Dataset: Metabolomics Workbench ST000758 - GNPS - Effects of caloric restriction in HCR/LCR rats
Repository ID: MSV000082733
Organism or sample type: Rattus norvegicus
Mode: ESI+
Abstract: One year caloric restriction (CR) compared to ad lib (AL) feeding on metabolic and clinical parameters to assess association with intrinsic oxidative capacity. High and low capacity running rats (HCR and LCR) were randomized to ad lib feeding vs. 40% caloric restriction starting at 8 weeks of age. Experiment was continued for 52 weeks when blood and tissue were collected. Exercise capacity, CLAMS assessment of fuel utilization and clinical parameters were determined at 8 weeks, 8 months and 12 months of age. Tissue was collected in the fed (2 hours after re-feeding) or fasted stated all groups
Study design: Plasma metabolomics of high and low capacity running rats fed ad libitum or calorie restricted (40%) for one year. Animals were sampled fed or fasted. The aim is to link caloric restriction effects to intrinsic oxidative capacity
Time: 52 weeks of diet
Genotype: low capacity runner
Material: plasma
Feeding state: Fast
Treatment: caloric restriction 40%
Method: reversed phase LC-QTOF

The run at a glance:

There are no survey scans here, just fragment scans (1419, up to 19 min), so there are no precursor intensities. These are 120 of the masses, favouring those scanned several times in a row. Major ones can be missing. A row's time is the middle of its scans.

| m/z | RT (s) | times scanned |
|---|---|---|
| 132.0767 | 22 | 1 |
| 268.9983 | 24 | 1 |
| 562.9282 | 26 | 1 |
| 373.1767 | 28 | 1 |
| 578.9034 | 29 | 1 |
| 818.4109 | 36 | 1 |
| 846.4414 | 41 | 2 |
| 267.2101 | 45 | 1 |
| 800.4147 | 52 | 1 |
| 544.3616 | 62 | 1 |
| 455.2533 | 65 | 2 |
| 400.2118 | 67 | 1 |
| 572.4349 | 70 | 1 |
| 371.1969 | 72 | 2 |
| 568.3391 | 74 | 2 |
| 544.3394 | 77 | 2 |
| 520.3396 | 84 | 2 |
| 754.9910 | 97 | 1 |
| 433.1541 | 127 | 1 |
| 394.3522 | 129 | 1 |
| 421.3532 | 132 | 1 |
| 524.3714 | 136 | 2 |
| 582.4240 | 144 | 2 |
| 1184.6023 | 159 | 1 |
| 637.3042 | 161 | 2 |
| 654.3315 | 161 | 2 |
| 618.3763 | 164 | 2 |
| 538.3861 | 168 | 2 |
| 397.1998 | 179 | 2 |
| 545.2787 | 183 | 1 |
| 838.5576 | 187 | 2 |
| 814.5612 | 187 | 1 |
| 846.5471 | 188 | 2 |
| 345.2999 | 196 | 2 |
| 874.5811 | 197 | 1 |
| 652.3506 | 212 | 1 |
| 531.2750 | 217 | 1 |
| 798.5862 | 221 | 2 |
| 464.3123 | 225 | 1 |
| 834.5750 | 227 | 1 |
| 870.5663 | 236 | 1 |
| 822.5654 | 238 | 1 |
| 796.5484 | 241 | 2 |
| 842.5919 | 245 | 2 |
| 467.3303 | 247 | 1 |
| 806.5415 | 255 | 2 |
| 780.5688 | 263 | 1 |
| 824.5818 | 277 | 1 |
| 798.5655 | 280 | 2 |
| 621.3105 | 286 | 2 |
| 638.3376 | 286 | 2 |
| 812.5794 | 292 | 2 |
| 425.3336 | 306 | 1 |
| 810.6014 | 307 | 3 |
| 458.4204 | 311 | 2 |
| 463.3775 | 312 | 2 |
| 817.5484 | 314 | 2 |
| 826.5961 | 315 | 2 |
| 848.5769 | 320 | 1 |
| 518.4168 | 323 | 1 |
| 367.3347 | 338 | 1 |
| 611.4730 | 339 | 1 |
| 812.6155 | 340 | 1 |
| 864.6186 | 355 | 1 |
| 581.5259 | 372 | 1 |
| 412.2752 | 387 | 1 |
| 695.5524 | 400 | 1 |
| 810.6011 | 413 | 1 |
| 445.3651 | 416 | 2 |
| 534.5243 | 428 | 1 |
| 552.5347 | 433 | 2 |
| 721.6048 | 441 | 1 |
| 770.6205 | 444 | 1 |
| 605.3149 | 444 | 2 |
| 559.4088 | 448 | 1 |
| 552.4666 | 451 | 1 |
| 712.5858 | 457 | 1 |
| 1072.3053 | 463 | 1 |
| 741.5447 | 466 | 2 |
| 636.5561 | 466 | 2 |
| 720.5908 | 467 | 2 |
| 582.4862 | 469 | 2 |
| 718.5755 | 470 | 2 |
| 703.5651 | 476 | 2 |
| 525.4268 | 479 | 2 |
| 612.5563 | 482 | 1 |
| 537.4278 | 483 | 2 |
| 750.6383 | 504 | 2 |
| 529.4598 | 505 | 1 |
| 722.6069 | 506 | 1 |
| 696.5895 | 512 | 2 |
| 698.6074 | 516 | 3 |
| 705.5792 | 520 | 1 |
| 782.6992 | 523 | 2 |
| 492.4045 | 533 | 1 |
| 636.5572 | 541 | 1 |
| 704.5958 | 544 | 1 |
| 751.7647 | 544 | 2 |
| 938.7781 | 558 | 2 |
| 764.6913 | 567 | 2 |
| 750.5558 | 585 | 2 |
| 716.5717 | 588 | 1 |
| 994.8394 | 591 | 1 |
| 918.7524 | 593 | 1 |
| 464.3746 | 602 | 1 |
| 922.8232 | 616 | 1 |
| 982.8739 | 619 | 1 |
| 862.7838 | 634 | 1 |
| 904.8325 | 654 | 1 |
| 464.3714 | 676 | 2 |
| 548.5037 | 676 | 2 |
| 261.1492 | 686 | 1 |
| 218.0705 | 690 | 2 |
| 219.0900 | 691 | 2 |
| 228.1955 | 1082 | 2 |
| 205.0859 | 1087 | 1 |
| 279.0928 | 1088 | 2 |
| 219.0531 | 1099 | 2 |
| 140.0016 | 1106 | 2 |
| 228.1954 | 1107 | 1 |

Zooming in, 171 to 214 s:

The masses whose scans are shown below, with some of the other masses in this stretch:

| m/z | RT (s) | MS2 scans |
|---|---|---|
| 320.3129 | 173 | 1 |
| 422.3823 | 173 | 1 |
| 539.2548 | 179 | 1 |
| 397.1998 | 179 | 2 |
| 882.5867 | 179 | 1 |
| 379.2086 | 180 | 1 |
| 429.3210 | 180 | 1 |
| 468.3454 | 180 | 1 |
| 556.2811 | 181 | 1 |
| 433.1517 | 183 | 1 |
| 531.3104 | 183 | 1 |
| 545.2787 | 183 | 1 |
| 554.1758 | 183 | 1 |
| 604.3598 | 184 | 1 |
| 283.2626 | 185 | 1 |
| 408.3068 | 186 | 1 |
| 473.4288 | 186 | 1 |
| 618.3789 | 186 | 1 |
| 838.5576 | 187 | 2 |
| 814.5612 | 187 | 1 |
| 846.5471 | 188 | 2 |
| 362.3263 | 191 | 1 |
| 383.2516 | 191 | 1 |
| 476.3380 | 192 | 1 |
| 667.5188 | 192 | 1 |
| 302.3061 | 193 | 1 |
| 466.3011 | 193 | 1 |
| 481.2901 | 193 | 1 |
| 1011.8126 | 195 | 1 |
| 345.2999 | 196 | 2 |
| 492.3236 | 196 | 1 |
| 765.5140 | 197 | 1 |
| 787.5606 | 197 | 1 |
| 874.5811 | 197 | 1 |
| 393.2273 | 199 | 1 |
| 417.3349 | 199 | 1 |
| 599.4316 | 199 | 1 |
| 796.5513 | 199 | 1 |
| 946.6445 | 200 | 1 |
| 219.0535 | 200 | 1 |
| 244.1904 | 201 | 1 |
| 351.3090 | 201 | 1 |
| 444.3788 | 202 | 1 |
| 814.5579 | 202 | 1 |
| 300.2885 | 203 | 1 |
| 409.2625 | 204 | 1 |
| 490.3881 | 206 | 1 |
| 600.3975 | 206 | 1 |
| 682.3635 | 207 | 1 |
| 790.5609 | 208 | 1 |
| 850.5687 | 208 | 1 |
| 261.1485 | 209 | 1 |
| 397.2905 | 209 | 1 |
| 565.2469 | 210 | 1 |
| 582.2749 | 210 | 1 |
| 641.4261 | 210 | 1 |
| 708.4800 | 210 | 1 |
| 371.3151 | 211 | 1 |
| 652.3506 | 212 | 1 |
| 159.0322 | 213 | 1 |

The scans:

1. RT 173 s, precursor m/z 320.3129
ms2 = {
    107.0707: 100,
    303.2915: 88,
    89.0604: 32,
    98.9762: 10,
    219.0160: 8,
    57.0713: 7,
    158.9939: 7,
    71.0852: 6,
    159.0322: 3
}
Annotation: [M+NH4]+ of C18H38O3; a weak lead is 2-(2-tetradecoxyethoxy)ethanol, CCCCCCCCCCCCCCOCCOCCO or something close to it. (p = 0.61).
Fragment ions:
71.0852 C5H11+
107.0707 C4H11O3+
303.2915 C18H39O3+

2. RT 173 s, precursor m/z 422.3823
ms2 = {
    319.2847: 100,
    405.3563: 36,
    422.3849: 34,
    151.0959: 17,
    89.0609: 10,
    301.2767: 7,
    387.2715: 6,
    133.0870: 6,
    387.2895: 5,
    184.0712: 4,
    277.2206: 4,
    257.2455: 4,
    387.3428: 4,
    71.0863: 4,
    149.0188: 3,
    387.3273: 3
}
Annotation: C23H52NO5+; most likely C23H48O5 as [M+NH4]+. No structure assigned. (p = 0.96).
Fragment ions:
151.0959 C6H15O4+
319.2847 C18H39O4+
405.3563 C23H49O5+
422.3849 C23H52NO5+ precursor

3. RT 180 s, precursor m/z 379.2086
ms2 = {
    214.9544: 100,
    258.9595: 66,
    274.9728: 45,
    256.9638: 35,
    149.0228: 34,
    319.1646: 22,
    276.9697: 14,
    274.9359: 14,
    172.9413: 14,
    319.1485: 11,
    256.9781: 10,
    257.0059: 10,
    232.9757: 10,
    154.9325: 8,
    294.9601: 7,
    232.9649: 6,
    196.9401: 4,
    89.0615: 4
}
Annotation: Ion formula probably C21H31O6+. A better scan would help confirm this. Some main peaks are unassigned, so the spectrum may be mixed.

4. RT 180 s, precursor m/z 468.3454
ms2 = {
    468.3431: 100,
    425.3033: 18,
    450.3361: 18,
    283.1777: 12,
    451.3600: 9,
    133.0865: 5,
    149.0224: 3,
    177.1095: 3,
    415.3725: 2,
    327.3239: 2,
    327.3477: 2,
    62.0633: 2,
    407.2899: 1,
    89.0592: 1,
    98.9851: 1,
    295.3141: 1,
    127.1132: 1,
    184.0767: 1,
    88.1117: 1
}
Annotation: Precursor loses H2O to 450.3361. Small ions: 133.0865 C6H13O3+, 89.0592 C4H9O2+. Commonly read as 133.0865 (polyethylene glycol unit), though other structures fit.

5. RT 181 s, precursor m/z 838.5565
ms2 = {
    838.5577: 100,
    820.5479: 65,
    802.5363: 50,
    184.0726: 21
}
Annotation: Tentatively the lipid PC 38:6;O2 (C46H80NO10P, [M+H]+). (p = 0.51).
Fragment ions:
184.0726 C5H15NO4P+
802.5363 C46H77NO8P+
820.5479 C46H79NO9P+
838.5577 C46H81NO10P+ precursor

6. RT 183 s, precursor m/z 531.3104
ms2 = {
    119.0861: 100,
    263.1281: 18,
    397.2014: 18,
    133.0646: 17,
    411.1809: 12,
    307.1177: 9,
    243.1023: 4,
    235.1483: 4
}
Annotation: Ranked ion formulas (unconfirmed): C34H43O5+, score 0.51. Assuming C34H43O5+: assigned product ions: 397.2014 C24H29O5+, 263.1281 C15H19O4+, 243.1023 C15H15O3+, 235.1483 C18H19+, 133.0646 C9H9O+, 119.0861 C9H11+.

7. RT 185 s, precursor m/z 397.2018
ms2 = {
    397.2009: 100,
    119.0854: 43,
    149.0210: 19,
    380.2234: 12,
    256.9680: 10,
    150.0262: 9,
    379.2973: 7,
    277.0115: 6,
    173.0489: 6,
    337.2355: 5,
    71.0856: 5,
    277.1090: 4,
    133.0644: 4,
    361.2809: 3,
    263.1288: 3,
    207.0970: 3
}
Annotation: Small ions: 119.0854 C9H11+, 71.0856 C5H11+.

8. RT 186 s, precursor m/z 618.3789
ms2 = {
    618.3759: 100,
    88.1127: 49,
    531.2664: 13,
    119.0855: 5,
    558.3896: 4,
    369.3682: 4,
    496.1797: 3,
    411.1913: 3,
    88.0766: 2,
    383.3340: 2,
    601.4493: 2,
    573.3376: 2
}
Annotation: Small ions: 119.0855 C9H11+, 88.1127 C5H14N+.

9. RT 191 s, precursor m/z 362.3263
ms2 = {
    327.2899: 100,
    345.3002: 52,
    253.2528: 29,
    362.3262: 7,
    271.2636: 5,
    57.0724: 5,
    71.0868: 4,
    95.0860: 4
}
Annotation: Likely the lipid MG 17:0 (C20H40O4, [M+NH4]+). (p = 0.83).
Fragment ions:
253.2528 C17H33O+
271.2636 C17H35O2+
327.2899 C20H39O3+
345.3002 C20H41O4+
362.3262 C20H44NO4+ precursor

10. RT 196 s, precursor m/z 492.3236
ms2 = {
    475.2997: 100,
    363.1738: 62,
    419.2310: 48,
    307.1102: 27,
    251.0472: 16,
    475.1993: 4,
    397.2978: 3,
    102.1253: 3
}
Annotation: C28H47NO4P+; most likely C28H43O4P as [M+NH4]+. No structure assigned. (p = 0.94). Class: Organic phosphoric acids and derivatives.
Possible structures for C28H43O4P [M+NH4]+ (probability):
bis(2,4-ditert-butylphenyl) hydrogen phosphate, CC(C)(C)c1ccc(OP(=O)(O)Oc2ccc(C(C)(C)C)cc2C(C)(C)C)c(C(C)(C)C)c1 (0.62)
something else (0.38)
Fragment ions:
251.0472 C12H12O4P+
307.1102 C16H20O4P+
363.1738 C20H28O4P+
475.2997 C28H44O4P+

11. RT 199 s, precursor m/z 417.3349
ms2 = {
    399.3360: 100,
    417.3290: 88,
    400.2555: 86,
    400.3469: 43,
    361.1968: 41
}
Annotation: Ion formula probably C27H45O3+. A better scan would help confirm this.

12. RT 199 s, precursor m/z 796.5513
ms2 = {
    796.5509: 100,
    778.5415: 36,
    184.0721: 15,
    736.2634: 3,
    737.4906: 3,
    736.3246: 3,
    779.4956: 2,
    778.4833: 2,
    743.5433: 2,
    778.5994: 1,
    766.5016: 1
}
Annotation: C44H79NO9P+; most likely C44H78NO9P as [M+H]+. No structure assigned. (p = 0.79). Class: Glycerophospholipids.
Fragment ions:
778.5415 C44H77NO8P+
796.5509 C44H79NO9P+ precursor

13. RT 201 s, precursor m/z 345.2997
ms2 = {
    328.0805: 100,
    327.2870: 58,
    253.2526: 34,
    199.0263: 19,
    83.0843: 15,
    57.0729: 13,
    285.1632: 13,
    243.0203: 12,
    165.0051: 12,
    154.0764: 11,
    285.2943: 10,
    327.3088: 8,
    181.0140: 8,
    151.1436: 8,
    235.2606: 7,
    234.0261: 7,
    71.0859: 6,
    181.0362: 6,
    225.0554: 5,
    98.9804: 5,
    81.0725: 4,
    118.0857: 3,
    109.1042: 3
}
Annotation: Appears at about the same time as scan 9, and the two masses fit one molecule, C20H40O4, as [M+NH4]+ there and [M+H]+ here. So this ion is probably C20H41O4+.

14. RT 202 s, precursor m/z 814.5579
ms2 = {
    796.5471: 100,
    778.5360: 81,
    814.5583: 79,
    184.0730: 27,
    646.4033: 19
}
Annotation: Tentatively the lipid PC O-36:5;O3 (C44H80NO10P, [M+H]+). (p = 0.58).
Fragment ions:
184.0730 C5H15NO4P+
778.5360 C44H77NO8P+
796.5471 C44H79NO9P+
814.5583 C44H81NO10P+ precursor

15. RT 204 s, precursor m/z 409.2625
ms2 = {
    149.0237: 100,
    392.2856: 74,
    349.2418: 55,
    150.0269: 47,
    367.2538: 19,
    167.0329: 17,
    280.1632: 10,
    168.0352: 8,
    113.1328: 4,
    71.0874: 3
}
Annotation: Precursor loses C2H2O to 367.2538, C2H4O2 to 349.2418.

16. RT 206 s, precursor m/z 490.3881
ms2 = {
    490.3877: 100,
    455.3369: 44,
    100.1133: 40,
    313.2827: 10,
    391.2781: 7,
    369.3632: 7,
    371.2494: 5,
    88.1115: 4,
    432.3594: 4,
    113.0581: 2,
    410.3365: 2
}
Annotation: The ion is C30H52NO4+. A better scan would help confirm this.

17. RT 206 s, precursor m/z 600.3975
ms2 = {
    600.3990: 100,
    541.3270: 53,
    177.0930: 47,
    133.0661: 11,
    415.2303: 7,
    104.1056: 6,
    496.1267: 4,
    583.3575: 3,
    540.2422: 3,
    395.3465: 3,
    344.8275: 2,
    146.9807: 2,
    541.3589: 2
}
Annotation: Likely the lipid PC O-22:1 (C30H60NO7P, [M+Na]+). Another ion of the same compound would help confirm this. (p = 0.70).
Fragment ions:
541.3270 C27H51NaO7P+
600.3990 C30H60NNaO7P+ precursor

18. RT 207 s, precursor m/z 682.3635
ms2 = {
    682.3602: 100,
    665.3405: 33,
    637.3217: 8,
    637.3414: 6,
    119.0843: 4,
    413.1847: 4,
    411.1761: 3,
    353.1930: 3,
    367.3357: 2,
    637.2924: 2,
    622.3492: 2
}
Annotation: Formula C30H53N5O11 ([M+Na]+), rings plus double bonds: 7. No structure assigned.
Fragment ions:
413.1847 C12H30N4NaO10+
622.3492 C30H48N5O9+
637.3217 C29H48N3NaO11+•
637.3414 C29H50N4NaO10+
665.3405 C30H50N4NaO11+
682.3602 C30H53N5NaO11+ precursor

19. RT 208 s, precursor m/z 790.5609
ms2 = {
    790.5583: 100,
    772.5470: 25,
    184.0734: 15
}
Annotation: Ion formula probably C42H81NO10P+. (p = 0.90). Class: Glycerophospholipids.
Fragment ions:
184.0734 C5H15NO4P+
772.5470 C42H79NO9P+
790.5583 C42H81NO10P+ precursor

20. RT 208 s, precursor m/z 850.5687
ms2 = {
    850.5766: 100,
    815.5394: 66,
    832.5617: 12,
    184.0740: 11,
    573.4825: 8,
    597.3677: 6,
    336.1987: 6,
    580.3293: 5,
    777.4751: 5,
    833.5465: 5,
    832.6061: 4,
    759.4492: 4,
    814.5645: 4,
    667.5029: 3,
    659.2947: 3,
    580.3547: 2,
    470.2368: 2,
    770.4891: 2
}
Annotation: Ion formula probably C48H76N5O8+.

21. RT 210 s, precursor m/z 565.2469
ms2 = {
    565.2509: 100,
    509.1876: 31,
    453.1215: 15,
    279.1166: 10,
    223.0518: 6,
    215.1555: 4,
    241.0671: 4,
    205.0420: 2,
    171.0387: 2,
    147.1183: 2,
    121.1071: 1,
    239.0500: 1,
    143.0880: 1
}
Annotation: Ion formula probably C29H43O7P2+. (p = 0.58).
Fragment ions:
223.0518 C11H12O3P+
453.1215 C21H27O7P2+
509.1876 C25H35O7P2+
565.2509 C29H43O7P2+ precursor

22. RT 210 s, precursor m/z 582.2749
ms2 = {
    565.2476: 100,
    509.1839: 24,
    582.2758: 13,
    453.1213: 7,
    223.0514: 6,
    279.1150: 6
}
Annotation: Ion formula probably C29H46NO7P2+. (p = 0.59).
Fragment ions:
223.0514 C11H12O3P+
279.1150 C15H20O3P+
453.1213 C21H27O7P2+
509.1839 C25H35O7P2+
565.2476 C29H43O7P2+
582.2758 C29H46NO7P2+ precursor

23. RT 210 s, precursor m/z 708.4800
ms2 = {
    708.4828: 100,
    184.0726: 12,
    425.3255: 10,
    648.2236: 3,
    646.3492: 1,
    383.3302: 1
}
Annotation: Likely the lipid PS 30:0 (C36H70NO10P, [M+H]+). (p = 0.82).
Fragment ions:
184.0726 C5H15NO4P+
383.3302 C27H43O+
425.3255 C25H45O5+
708.4828 C36H71NO10P+ precursor

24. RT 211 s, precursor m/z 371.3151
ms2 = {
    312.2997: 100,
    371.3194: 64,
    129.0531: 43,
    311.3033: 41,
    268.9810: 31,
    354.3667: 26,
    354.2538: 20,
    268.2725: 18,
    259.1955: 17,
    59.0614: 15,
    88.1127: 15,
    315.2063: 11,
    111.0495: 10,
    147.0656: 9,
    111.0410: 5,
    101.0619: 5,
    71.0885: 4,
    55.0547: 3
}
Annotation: Small ions: 88.1127 C5H14N+, 59.0614 C2H7N2+.

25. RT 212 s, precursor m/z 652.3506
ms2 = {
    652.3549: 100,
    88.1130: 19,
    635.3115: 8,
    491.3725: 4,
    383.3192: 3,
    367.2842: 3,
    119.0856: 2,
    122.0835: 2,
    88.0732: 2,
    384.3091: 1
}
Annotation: Small ions: 119.0856 C9H11+, 88.1130 C5H14N+.

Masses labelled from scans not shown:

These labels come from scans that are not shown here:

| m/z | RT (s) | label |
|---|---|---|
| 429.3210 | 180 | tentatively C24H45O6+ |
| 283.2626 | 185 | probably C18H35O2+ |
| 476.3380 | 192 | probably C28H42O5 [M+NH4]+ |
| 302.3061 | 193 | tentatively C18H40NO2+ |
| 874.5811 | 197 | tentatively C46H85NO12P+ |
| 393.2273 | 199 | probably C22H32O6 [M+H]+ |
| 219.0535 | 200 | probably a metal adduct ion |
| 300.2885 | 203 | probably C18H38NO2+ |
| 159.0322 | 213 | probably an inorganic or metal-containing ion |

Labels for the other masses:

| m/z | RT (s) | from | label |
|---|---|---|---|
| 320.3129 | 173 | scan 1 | tentatively 2-(2-tetradecoxyethoxy)ethanol or an isomer, C18H38O3 [M+NH4]+, usually a lab contaminant |
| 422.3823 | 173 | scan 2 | probably C23H48O5 [M+NH4]+ |
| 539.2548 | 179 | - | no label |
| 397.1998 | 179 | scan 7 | no label |
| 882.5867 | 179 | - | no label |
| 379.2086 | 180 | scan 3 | tentatively C21H31O6+ (the spectrum may be mixed) |
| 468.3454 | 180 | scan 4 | no label |
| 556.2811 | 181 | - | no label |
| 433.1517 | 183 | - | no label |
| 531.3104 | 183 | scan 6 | no label |
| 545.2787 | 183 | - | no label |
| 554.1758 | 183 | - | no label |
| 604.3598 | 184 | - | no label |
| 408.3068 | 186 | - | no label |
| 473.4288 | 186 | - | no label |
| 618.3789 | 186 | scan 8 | no label |
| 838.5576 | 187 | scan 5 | tentatively PC 38:6;O2, C46H80NO10P [M+H]+ |
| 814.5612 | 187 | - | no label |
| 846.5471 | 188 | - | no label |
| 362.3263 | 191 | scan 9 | likely MG 17:0, C20H40O4 [M+NH4]+ |
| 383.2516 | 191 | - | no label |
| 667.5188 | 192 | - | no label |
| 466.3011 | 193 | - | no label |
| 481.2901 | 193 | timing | probably [M+Na]+ of the molecule that gives 476.3380 (C28H42O5) |
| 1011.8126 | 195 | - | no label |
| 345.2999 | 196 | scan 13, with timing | probably [M+H]+ of the molecule that gives 362.3263 (likely MG 17:0) |
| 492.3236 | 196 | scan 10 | probably C28H43O4P [M+NH4]+ |
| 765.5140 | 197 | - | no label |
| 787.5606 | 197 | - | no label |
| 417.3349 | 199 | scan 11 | tentatively C27H45O3+ |
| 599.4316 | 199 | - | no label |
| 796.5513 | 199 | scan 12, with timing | probably [M+H-H2O]+ of the molecule that gives 814.5579 (tentatively PC O-36:5;O3) |
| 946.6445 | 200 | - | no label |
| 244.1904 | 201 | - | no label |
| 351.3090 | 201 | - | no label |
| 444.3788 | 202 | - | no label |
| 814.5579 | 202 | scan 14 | tentatively PC O-36:5;O3, C44H80NO10P [M+H]+ |
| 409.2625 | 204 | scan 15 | no label |
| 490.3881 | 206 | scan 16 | probably C30H52NO4+ |
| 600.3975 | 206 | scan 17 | likely PC O-22:1, C30H60NO7P [M+Na]+ |
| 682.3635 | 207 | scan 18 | probably C30H53N5O11 [M+Na]+ |
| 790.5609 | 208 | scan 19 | tentatively C42H81NO10P+ |
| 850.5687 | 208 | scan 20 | tentatively C48H76N5O8+ |
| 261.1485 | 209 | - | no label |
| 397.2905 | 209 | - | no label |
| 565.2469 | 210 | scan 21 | tentatively C29H43O7P2+ |
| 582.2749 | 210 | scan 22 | tentatively C29H46NO7P2+ |
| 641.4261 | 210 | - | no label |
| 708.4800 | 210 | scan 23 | likely PS 30:0, C36H70NO10P [M+H]+ |
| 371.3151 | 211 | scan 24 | no label |
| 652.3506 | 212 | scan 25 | no label |

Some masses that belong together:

- At 191 s, 2 masses probably come from one molecule, likely MG 17:0 (C20H40O4): 362.3263 [M+NH4]+ and 345.2999 [M+H]+.
- At 192 s, 2 masses probably come from one molecule, C28H42O5: 476.3380 [M+NH4]+ and 481.2901 [M+Na]+.
- At 202 s, 2 masses probably come from one molecule, tentatively PC O-36:5;O3 (C44H80NO10P): 814.5579 [M+H]+ and 796.5513 [M+H-H2O]+.